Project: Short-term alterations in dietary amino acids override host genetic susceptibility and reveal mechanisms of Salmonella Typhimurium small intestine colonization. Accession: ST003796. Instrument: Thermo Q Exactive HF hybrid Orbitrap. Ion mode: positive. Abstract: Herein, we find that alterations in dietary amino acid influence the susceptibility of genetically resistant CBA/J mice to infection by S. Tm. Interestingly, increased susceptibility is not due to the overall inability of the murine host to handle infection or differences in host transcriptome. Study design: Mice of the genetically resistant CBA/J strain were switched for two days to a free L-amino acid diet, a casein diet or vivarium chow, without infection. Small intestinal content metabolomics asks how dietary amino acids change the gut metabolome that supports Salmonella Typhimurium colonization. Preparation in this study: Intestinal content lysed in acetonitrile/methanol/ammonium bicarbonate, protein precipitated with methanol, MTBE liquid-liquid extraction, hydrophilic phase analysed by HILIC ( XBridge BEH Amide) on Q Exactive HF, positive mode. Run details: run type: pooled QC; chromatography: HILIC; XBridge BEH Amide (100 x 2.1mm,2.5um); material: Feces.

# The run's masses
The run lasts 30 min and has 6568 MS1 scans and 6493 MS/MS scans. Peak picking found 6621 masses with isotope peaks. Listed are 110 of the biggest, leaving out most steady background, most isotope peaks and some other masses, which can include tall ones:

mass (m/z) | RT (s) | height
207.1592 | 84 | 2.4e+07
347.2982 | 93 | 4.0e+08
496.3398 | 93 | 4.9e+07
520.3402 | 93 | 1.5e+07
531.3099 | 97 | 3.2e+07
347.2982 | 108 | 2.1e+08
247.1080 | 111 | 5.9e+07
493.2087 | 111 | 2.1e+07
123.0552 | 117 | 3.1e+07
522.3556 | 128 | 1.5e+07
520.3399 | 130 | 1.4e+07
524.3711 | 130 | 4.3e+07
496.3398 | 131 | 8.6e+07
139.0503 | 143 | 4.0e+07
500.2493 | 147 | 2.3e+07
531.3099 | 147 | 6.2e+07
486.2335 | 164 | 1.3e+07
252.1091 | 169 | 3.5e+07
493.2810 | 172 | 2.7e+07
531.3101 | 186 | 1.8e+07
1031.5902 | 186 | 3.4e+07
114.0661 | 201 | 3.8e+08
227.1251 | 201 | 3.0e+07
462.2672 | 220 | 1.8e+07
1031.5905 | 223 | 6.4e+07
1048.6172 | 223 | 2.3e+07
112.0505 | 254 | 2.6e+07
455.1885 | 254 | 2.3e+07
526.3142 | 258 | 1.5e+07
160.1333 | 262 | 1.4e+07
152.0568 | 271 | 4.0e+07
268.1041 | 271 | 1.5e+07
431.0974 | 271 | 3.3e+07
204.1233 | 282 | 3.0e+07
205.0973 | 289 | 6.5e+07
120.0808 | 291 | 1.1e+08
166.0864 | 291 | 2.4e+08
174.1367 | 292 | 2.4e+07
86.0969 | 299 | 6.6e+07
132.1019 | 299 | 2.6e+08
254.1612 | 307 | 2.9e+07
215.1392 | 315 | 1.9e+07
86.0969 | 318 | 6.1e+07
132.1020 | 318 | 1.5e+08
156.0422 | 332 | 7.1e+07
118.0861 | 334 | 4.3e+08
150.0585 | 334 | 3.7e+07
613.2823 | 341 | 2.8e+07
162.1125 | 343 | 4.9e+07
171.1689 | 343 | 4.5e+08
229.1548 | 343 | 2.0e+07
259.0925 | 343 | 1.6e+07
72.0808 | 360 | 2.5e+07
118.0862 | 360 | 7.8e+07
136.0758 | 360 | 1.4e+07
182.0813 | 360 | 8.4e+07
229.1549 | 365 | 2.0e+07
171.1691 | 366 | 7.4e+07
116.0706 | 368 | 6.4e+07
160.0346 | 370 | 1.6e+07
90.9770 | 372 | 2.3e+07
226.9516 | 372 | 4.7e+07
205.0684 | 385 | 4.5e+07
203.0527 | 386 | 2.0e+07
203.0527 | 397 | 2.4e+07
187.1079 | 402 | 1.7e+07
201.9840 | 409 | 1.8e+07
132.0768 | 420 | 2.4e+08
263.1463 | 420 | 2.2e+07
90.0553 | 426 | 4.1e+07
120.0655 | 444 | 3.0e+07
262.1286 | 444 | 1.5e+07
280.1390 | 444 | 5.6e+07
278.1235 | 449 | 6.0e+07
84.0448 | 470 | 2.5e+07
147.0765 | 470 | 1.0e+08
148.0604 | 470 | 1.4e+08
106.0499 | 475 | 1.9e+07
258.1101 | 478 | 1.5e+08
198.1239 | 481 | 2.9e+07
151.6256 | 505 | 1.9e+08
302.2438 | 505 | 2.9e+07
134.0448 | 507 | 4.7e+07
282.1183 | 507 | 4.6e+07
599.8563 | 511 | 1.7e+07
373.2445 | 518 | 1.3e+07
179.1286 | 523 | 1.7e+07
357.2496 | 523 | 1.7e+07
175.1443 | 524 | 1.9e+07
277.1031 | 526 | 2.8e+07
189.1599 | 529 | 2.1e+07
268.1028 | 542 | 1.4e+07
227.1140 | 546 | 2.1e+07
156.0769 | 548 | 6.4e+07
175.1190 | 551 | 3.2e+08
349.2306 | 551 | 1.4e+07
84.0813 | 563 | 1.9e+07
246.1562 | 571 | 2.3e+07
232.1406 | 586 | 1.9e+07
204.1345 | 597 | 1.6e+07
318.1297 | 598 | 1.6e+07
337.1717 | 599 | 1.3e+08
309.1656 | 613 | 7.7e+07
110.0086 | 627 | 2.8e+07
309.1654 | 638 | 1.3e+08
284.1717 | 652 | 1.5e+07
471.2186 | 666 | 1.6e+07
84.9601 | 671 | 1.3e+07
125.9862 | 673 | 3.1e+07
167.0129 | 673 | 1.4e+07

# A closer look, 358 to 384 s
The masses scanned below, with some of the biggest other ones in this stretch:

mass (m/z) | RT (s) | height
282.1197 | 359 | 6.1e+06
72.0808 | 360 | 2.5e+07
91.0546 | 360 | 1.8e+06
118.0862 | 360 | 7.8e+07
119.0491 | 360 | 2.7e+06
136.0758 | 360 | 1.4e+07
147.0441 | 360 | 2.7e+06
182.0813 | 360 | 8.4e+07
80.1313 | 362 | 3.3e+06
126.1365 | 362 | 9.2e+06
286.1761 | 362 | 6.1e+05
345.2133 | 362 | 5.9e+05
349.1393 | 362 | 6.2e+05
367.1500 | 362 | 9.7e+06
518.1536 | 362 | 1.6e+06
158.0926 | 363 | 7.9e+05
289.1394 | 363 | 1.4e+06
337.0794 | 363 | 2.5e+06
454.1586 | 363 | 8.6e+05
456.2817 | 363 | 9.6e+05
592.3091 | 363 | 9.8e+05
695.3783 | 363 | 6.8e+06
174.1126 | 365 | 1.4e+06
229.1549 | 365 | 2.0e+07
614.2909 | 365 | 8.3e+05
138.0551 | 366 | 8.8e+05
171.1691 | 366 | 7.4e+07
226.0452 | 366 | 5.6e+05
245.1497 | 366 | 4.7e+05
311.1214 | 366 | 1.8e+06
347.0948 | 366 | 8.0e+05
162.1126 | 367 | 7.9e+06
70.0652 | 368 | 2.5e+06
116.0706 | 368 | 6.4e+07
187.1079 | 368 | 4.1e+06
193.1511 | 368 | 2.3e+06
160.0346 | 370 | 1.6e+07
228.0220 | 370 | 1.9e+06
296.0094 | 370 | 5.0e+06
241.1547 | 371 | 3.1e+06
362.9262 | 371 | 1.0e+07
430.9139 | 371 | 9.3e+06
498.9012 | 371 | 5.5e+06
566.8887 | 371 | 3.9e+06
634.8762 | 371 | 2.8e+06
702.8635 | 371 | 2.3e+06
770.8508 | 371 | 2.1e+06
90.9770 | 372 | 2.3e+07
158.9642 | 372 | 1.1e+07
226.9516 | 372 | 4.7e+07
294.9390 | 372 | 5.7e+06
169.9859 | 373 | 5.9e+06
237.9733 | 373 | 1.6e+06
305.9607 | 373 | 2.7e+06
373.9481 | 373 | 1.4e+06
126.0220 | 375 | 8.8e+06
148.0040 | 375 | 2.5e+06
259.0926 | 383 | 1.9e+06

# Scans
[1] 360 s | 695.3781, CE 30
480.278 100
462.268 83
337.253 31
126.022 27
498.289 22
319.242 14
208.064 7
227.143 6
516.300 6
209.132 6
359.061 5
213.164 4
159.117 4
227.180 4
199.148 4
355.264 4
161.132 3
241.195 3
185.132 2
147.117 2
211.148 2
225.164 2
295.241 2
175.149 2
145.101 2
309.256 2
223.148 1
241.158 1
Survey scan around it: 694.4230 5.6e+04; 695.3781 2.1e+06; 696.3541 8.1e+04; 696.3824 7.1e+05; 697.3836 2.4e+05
Composition C32H59N2O12S+; not identified further.

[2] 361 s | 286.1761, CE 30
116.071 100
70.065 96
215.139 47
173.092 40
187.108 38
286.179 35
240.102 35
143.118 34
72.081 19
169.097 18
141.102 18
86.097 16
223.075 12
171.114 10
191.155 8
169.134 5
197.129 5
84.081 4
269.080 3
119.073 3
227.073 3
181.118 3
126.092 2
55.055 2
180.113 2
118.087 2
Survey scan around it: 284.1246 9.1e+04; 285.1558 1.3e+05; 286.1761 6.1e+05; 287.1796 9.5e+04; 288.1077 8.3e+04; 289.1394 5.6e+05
Likely formula C13H23N3O4 ([M+H]+, ion C13H24N3O4+). Estimated probability 0.95.
Peak formulas, by exact mass: 70.065: C4H8N+; 72.081: C4H10N+; 84.081: C5H10N+; 86.097: C5H12N+; 116.071: C5H10NO2+; 141.102: C7H13N2O+; 143.118: C7H15N2O+; 169.097: C8H13N2O2+; 169.134: C9H17N2O+; 173.092: C7H13N2O3+; 187.108: C8H15N2O3+ (C5H9NO lost); 191.155: C12H19N2+ (CH5NO4 lost); 197.129: C10H17N2O2+ (C3H7NO2 lost); 215.139: C10H19N2O3+ (C3H5NO lost); 286.179: C13H24N3O4+ (precursor)

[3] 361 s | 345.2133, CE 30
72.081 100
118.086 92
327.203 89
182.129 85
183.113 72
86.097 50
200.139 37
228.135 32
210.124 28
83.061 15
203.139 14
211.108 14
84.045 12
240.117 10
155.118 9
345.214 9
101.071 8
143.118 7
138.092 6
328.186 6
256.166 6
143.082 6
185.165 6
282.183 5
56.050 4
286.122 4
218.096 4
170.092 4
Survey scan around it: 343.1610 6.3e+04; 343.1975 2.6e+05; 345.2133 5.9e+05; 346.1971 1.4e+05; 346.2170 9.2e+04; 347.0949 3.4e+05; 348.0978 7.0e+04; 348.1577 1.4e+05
[M+H]+ of C15H28N4O5; a weak lead is Gln-Val-Val, CC(C)C(NC(=O)C(NC(=O)C(N)CCC(N)=O)C(C)C)C(=O)O or something close to it. Estimated probability 0.51.
Possible structures for C15H28N4O5 [M+H]+ (probability): Gln-Val-Val, CC(C)C(NC(=O)C(NC(=O)C(N)CCC(N)=O)C(C)C)C(=O)O: 39%; not listed: 61%
Peak formulas, by exact mass: 56.050: C3H6N+; 72.081: C4H10N+; 83.061: C4H7N2+; 84.045: C4H6NO+; 86.097: C5H12N+; 101.071: C4H9N2O+; 118.086: C5H12NO2+; 138.092: C8H12NO+; 143.082: C6H11N2O2+; 143.118: C7H15N2O+; 155.118: C8H15N2O+; 182.129: C9H16N3O+; 183.113: C9H15N2O2+; 185.165: C10H21N2O+; 200.139: C9H18N3O2+; 203.139: C9H19N2O3+; 210.124: C10H16N3O2+; 211.108: C10H15N2O3+; 228.135: C10H18N3O3+; 256.166: C12H22N3O3+ (C3H7NO2 lost); 327.203: C15H27N4O4+ (H2O lost); 345.214: C15H29N4O5+ (precursor)

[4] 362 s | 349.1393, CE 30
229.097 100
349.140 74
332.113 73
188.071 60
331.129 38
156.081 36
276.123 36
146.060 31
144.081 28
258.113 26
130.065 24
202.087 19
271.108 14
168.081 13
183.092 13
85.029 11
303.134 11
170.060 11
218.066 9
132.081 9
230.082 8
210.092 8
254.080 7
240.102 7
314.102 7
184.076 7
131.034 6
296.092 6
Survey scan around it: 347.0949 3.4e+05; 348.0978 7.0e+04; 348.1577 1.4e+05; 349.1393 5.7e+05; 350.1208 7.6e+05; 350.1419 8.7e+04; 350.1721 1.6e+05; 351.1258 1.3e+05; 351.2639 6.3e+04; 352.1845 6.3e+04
Composition C17H21N2O6+; not identified further. Estimated probability 1.00.
Peak formulas, by exact mass: 85.029: C4H5O2+; 130.065: C9H8N+; 131.034: C5H7O4+; 132.081: C9H10N+; 144.081: C10H10N+; 146.060: C9H8NO+; 156.081: C11H10N+; 168.081: C12H10N+; 170.060: C11H8NO+; 183.092: C12H11N2+; 184.076: C12H10NO+; 188.071: C11H10NO2+; 202.087: C12H12NO2+; 210.092: C14H12NO+; 218.066: C8H12NO6+; 229.097: C13H13N2O2+; 230.082: C13H12NO3+; 240.102: C15H14NO2+; 258.113: C15H16NO3+ (C2H5NO3 lost); 271.108: C15H15N2O3+ (C2H6O3 lost); 276.123: C15H18NO4+ (C2H3NO2 lost); 296.092: C17H14NO4+ (2 H2O + NH3 lost); 303.134: C16H19N2O4+ (CH2O2 lost); 314.102: C17H16NO5+ (H2O + NH3 lost); 331.129: C17H19N2O5+ (H2O lost); 332.113: C17H18NO6+ (NH3 lost); 349.140: C17H21N2O6+ (precursor)

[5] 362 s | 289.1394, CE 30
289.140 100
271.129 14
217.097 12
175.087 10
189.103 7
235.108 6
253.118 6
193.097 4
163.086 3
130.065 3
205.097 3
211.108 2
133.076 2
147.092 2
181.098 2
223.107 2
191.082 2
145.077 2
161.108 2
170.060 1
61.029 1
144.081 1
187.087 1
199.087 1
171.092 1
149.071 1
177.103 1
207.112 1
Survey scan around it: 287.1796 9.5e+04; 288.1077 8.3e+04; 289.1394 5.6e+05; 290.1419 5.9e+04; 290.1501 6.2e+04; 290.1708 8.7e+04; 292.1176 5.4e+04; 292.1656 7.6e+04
Likely formula C12H20N2O6 ([M+H]+, ion C12H21N2O6+). Estimated probability 0.97.
Possible structures for C12H20N2O6 [M+H]+ (probability): 4-[6-(2,3,4-trihydroxybutyl)pyrazin-2-yl]butane-1,2,3-triol, OCC(O)C(O)Cc1cncc(CC(O)C(O)CO)n1: 9%; 4-[5-(2,3,4-trihydroxybutyl)pyrazin-2-yl]butane-1,2,3-triol, OCC(O)C(O)Cc1cnc(CC(O)C(O)CO)cn1 (in silico): 6%; not listed: 85%
Peak formulas, by exact mass: 61.029: C2H5O2+; 130.065: C9H8N+; 133.076: C8H9N2+; 144.081: C10H10N+; 145.077: C9H9N2+; 147.092: C9H11N2+; 149.071: C8H9N2O+; 161.108: C10H13N2+; 163.086: C9H11N2O+; 170.060: C11H8NO+; 171.092: C11H11N2+; 175.087: C10H11N2O+; 177.103: C10H13N2O+; 181.098: C9H13N2O2+; 187.087: C11H11N2O+; 189.103: C11H13N2O+; 191.082: C10H11N2O2+; 193.097: C10H13N2O2+; 199.087: C12H11N2O+; 205.097: C11H13N2O2+; 207.112: C11H15N2O2+; 211.108: C10H15N2O3+ (C2H6O3 lost); 217.097: C12H13N2O2+; 223.107: C11H15N2O3+; 235.108: C12H15N2O3+ (3 H2O lost); 253.118: C12H17N2O4+ (2 H2O lost); 271.129: C12H19N2O5+ (H2O lost); 289.140: C12H21N2O6+ (precursor)

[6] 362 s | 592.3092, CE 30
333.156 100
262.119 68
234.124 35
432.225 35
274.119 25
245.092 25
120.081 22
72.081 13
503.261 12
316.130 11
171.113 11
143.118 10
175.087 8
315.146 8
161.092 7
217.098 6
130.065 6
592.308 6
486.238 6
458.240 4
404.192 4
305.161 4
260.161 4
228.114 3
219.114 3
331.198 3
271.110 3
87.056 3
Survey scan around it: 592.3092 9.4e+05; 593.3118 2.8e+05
Likely formula C27H41N7O8 ([M+H]+, ion C27H42N7O8+). Estimated probability 0.90. Likely class: Polypeptides.
Possible structures for C27H41N7O8 [M+H]+ (probability): CC(NC(=O)C(C)NC(=O)C(NC(=O)C(C)NC(=O)C(Cc1ccccc1)NC(=O)C(N)CC(N)=O)C(C)C)C(=O)O (in silico): 17%; not listed: 83%
Peak formulas, by exact mass: 72.081: C4H10N+; 120.081: C8H10N+; 130.065: C9H8N+; 143.118: C7H15N2O+; 161.092: C6H13N2O3+; 171.113: C8H15N2O2+; 175.087: C10H11N2O+; 217.098: C12H13N2O2+; 234.124: C12H16N3O2+; 245.092: C13H13N2O3+; 262.119: C13H16N3O3+; 274.119: C14H16N3O3+; 305.161: C15H21N4O3+; 315.146: C16H19N4O3+; 333.156: C16H21N4O4+; 432.225: C21H30N5O5+; 458.240: C23H32N5O5+; 503.261: C24H35N6O6+ (C3H7NO2 lost); 592.308: C27H42N7O8+ (precursor)

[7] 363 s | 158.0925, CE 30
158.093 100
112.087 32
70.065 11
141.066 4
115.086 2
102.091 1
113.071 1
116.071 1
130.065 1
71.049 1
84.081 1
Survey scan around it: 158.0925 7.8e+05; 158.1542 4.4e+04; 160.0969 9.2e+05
Likely formula C6H11N3O2 ([M+H]+, ion C6H12N3O2+). Estimated probability 0.97.
Possible structures for C6H11N3O2 [M+H]+ (probability): 2-amino-5-(cyanoamino)pentanoic acid, N#CNCCCC(N)C(=O)O: 30%; NC1=NCCCC(C(=O)O)N1: 23%; 2-amino-2-(propyliminomethylimino)acetic acid, CCCN=CN=C(N)C(=O)O: 4%; not listed: 43%
Peak formulas, by exact mass: 70.065: C4H8N+ (C2H4N2O2 lost); 102.091: C5H12NO+ (CN2O lost); 112.087: C5H10N3+ (CH2O2 lost); 115.086: C5H11N2O+ (HNCO lost); 141.066: C6H9N2O2+ (NH3 lost); 158.093: C6H12N3O2+ (precursor)

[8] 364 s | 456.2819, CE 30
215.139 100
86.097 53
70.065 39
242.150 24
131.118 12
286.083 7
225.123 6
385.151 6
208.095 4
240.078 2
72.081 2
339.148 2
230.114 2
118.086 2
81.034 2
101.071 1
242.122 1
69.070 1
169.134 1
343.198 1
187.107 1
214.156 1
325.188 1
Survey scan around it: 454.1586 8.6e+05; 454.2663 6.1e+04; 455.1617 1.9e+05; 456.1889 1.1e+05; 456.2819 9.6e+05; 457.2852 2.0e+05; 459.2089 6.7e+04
Likely formula C21H37N5O6 ([M+H]+, ion C21H38N5O6+). Estimated probability 0.98. Likely class: Polypeptides.
Possible structures for C21H37N5O6 [M+H]+ (probability): CCC(C)C(N)C(=O)NC(CCC(N)=O)C(=O)N1CCCC1C(=O)NC(C(=O)O)C(C)C (in silico): 18%; not listed: 82%
Peak formulas, by exact mass: 70.065: C4H8N+; 86.097: C5H12N+; 131.118: C6H15N2O+; 215.139: C10H19N2O3+; 225.123: C11H17N2O3+; 242.150: C11H20N3O3+

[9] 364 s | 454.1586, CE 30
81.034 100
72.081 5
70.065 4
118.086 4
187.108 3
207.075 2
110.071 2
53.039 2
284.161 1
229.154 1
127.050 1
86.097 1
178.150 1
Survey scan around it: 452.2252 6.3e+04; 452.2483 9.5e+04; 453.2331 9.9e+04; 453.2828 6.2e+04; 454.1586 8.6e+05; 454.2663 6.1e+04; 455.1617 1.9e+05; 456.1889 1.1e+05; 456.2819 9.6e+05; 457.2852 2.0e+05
Ranked ion formulas (unconfirmed): C16H29N3O10P+ 0.71. The first would be C16H28N3O10P as [M+H]+. If C16H29N3O10P+: assigned ions: 81.034 C5H5O+, 72.081 C4H10N+, 70.065 C4H8N+.

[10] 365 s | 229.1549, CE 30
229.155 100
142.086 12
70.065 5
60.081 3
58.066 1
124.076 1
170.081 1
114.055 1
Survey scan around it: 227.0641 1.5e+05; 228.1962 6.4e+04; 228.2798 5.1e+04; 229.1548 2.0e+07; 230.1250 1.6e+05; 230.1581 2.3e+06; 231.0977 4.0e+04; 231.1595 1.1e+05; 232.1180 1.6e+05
Likely Tmap, CC(C(=O)N1CCCC1C(=O)[O-])[N+](C)(C)C (C11H21N2O3, [M]+). Estimated probability 0.71.
Possible structures for C11H20N2O3 [M]+ (probability): Tmap, CC(C(=O)N1CCCC1C(=O)[O-])[N+](C)(C)C: 71%; not listed: 29%
Peak formulas, by exact mass: 58.066: C3H8N+; 60.081: C3H10N+ protonated trimethylamine; 70.065: C4H8N+ pyrrolinium (proline/pyrrolidine immonium); 114.055: C5H8NO2+; 124.076: C7H10NO+; 142.086: C7H12NO2+ (C4H9NO lost); 170.081: C8H12NO3+ (C3H9N lost); 229.155: C11H21N2O3+ (precursor)

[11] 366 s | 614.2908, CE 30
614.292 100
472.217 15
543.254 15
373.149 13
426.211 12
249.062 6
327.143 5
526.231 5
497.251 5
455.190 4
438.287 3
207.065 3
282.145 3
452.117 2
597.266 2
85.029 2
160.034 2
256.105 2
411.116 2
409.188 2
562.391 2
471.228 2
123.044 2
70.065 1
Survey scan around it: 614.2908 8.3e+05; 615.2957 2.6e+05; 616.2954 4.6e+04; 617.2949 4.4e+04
Appears at about the same time as scan 6, and together they fit one molecule, C27H41N7O8, as [M+H]+ there and [M+Na]+ here. So this ion is probably C27H41N7NaO8+.
Peak formulas, by exact mass: 70.065: C4H8N+; 85.029: C4H5O2+; 123.044: C7H7O2+; 249.062: C10H9N4O4+; 256.105: C9H14N5O4+; 327.143: C15H20N4NaO3+; 373.149: C16H22N4NaO5+; 411.116: C19H20N2NaO7+; 497.251: C25H33N6O5+; 526.231: C26H32N5O7+; 543.254: C24H36N6NaO7+ (C3H5NO lost); 597.266: C27H38N6NaO8+ (NH3 lost); 614.292: C27H41N7NaO8+ (precursor)

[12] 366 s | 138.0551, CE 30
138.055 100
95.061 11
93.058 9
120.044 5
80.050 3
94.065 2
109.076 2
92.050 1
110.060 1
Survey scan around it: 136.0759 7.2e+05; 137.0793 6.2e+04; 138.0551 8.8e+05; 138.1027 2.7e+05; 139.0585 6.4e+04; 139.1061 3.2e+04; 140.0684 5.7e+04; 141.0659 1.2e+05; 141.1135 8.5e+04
Composition C7H8NO2+; not identified further. Estimated probability 1.00.
Peak formulas, by exact mass: 80.050: C5H6N+ (C2H2O2 lost); 92.050: C6H6N+ (CH2O2 lost); 93.058: C6H7N+•; 94.065: C6H8N+ (CO2 lost); 110.060: C6H8NO+ (CO lost); 120.044: C7H6NO+ (H2O lost); 138.055: C7H8NO2+ (precursor)

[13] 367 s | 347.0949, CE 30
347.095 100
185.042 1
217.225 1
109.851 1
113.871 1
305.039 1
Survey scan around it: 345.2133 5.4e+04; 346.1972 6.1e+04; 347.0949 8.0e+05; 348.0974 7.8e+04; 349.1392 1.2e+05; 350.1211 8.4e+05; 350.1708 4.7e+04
Tentative composition C12H20NaO10+.

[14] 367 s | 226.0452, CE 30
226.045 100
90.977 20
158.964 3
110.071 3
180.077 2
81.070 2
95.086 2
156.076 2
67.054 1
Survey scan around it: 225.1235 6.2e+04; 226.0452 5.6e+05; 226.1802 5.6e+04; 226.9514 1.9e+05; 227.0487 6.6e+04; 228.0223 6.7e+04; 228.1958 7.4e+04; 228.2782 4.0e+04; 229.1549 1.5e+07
Reads as inorganic or metal-containing ion. Estimated probability 0.80.

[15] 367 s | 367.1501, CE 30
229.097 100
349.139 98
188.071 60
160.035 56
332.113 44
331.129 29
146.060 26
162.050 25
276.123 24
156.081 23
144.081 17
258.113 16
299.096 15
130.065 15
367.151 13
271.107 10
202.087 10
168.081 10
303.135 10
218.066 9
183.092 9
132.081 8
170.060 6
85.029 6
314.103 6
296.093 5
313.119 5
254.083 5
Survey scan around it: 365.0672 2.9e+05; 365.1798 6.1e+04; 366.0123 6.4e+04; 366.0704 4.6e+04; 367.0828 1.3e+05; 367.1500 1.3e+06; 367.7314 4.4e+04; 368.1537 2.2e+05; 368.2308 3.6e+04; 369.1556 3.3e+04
[M+H]+ of C17H22N2O7; probably 1-beta-D-Glucopyranosyl-L-tryptophan, NC(Cc1cn(C2OC(CO)C(O)C(O)C2O)c2ccccc12)C(=O)O or a near isomer. Estimated probability 0.84.
Peak formulas, by exact mass: 85.029: C4H5O2+; 130.065: C9H8N+; 132.081: C9H10N+; 144.081: C10H10N+; 146.060: C9H8NO+; 156.081: C11H10N+; 168.081: C12H10N+; 170.060: C11H8NO+; 183.092: C12H11N2+; 188.071: C11H10NO2+; 202.087: C12H12NO2+; 218.066: C8H12NO6+; 229.097: C13H13N2O2+; 258.113: C15H16NO3+; 271.107: C15H15N2O3+; 276.123: C15H18NO4+ (C2H5NO3 lost); 303.135: C16H19N2O4+ (CH2O2 + H2O lost); 313.119: C17H17N2O4+ (3 H2O lost); 314.103: C17H16NO5+ (2 H2O + NH3 lost); 331.129: C17H19N2O5+ (2 H2O lost); 332.113: C17H18NO6+ (H2O + NH3 lost); 349.139: C17H21N2O6+ (H2O lost); 367.151: C17H23N2O7+ (precursor)

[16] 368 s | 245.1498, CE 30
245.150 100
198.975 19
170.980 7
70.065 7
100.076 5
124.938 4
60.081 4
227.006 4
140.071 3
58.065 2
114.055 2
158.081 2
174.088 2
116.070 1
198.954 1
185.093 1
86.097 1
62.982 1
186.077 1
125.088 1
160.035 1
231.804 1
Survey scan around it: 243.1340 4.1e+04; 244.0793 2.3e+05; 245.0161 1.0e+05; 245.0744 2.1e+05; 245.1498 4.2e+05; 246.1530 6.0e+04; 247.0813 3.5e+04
Tentative composition C11H21N2O4+. The call may need more than this one scan.

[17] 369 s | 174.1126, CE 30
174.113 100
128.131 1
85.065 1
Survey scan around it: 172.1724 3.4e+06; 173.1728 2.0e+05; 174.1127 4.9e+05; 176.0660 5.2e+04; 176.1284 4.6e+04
Tentative composition C8H16NO3+.

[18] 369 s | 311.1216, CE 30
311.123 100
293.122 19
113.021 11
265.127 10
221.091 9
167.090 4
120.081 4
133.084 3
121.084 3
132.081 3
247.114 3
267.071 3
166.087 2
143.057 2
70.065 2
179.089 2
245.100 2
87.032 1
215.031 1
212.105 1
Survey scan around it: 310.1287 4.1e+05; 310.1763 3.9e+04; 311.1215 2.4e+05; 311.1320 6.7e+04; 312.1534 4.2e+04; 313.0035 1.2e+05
Tentative composition C12H20N2NaO6+.

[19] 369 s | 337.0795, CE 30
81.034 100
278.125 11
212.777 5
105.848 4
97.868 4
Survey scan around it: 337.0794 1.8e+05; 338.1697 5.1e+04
Tentative composition C11H18N2O8P+. Estimated probability 0.57.
Possible structures for C11H17N2O8P [M+H]+ (probability): COP(=O)(O)OCC1OC(n2cc(C)c(=O)[nH]c2=O)CC1O: 25%; CCc1cn(C2CC(O)C(COP(=O)(O)O)O2)c(=O)[nH]c1=O: 6%; not listed: 69%
Peak formulas, by exact mass: 81.034: C5H5O+

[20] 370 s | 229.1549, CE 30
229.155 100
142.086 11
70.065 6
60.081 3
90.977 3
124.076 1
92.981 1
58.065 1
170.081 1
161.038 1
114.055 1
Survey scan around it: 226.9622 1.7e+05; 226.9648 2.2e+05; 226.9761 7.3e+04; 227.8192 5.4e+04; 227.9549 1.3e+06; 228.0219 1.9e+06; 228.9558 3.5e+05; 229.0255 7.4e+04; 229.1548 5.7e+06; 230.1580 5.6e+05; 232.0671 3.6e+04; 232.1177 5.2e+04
Tentatively Tmap, CC(C(=O)N1CCCC1C(=O)[O-])[N+](C)(C)C (C11H21N2O3, [M]+). Estimated probability 0.69.
Possible structures for C11H20N2O3 [M]+ (probability): Tmap, CC(C(=O)N1CCCC1C(=O)[O-])[N+](C)(C)C: 69%; not listed: 31%
Peak formulas, by exact mass: 58.065: C3H8N+; 60.081: C3H10N+; 70.065: C4H8N+; 114.055: C5H8NO2+; 124.076: C7H10NO+; 142.086: C7H12NO2+ (C4H9NO lost); 170.081: C8H12NO3+ (C3H9N lost); 229.155: C11H21N2O3+ (precursor)

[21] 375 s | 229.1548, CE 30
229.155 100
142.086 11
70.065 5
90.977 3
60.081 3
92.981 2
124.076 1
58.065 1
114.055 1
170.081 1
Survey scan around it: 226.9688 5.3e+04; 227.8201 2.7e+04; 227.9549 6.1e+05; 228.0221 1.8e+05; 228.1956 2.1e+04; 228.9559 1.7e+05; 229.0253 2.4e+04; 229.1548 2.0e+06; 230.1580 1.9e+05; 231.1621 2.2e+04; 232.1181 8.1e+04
Tentatively Tmap, CC(C(=O)N1CCCC1C(=O)[O-])[N+](C)(C)C (C11H21N2O3, [M]+). Estimated probability 0.69.
Possible structures for C11H20N2O3 [M]+ (probability): Tmap, CC(C(=O)N1CCCC1C(=O)[O-])[N+](C)(C)C: 69%; not listed: 31%
Peak formulas, by exact mass: 58.065: C3H8N+; 60.081: C3H10N+; 70.065: C4H8N+; 114.055: C5H8NO2+; 124.076: C7H10NO+; 142.086: C7H12NO2+ (C4H9NO lost); 170.081: C8H12NO3+ (C3H9N lost); 229.155: C11H21N2O3+ (precursor)

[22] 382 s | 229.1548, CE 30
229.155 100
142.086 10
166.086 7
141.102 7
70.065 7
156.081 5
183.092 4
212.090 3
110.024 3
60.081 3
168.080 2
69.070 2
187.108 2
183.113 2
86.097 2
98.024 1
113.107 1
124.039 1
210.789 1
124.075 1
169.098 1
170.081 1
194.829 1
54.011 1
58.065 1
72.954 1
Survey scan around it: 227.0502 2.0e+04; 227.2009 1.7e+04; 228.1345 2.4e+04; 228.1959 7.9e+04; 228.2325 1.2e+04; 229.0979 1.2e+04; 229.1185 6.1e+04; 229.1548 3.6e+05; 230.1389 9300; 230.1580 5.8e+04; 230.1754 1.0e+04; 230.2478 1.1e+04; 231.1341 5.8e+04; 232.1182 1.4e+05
Tentative composition C11H21N2O3+. Estimated probability 0.77.
Peak formulas, by exact mass: 58.065: C3H8N+; 60.081: C3H10N+; 69.070: C5H9+; 70.065: C4H8N+; 86.097: C5H12N+; 98.024: C4H4NO2+; 110.024: C5H4NO2+; 113.107: C6H13N2+; 124.039: C6H6NO2+; 124.075: C7H10NO+; 141.102: C7H13N2O+ (C4H8O2 lost); 142.086: C7H12NO2+ (C4H9NO lost); 166.086: C9H12NO2+; 169.098: C8H13N2O2+ (C3H8O lost); 170.081: C8H12NO3+ (C3H9N lost); 183.113: C9H15N2O2+ (C2H6O lost); 187.108: C8H15N2O3+ (C3H6 lost); 229.155: C11H21N2O3+ (precursor)

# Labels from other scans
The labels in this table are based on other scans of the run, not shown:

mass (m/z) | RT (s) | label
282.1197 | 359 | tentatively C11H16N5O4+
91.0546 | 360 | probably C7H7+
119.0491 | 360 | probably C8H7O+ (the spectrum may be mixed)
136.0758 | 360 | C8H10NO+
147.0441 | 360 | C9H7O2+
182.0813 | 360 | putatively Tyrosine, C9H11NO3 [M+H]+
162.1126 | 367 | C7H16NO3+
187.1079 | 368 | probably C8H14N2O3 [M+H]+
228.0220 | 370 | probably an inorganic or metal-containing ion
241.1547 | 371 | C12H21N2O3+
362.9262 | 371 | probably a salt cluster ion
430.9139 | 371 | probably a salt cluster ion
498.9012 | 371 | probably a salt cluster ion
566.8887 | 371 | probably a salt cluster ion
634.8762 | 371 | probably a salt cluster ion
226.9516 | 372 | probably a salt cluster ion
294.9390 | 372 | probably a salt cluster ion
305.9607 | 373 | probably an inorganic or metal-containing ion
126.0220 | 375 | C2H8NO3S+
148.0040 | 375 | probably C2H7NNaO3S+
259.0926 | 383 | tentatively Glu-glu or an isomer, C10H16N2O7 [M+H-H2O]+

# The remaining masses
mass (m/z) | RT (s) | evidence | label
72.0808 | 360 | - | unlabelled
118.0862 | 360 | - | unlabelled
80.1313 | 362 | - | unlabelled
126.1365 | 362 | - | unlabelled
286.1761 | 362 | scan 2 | probably C13H23N3O4 [M+H]+
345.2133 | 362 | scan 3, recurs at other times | tentatively Gln-Val-Val or an isomer, C15H28N4O5 [M+H]+ (perhaps background, or a peak's tail)
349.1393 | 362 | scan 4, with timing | probably [M+H-H2O]+ of the molecule that gives 367.1500 (likely 1-beta-D-Glucopyranosyl-L-tryptophan or an isomer)
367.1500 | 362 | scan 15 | likely 1-beta-D-Glucopyranosyl-L-tryptophan or an isomer, C17H22N2O7 [M+H]+
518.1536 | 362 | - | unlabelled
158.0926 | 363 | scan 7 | probably C6H11N3O2 [M+H]+
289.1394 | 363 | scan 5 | probably C12H20N2O6 [M+H]+
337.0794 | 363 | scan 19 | tentatively C11H18N2O8P+
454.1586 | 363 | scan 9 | unlabelled
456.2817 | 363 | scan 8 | probably C21H37N5O6 [M+H]+
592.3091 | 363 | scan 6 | probably C27H41N7O8 [M+H]+
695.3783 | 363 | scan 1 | probably C32H59N2O12S+
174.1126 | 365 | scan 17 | tentatively C8H16NO3+
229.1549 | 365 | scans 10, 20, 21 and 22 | likely Tmap, C11H21N2O3 [M]+
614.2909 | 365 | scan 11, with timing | probably [M+Na]+ of the molecule that gives 592.3091 (C27H41N7O8)
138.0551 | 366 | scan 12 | C7H8NO2+
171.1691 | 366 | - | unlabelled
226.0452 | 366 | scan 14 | probably an inorganic or metal-containing ion
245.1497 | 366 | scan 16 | tentatively C11H21N2O4+
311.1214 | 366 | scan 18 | tentatively C12H20N2NaO6+
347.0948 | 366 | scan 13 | tentatively C12H20NaO10+
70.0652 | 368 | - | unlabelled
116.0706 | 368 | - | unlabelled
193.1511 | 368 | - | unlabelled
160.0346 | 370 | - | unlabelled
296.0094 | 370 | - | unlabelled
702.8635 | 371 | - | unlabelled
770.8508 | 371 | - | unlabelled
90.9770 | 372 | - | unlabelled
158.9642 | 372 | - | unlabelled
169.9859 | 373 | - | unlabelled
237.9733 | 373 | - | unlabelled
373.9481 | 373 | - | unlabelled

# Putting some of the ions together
- At 362 s, 2 masses probably come from one molecule, likely 1-beta-D-Glucopyranosyl-L-tryptophan or an isomer (C17H22N2O7): 367.1500 [M+H]+ and 349.1393 [M+H-H2O]+.
- At 363 s, 2 masses probably come from one molecule, C27H41N7O8: 592.3091 [M+H]+ and 614.2909 [M+Na]+.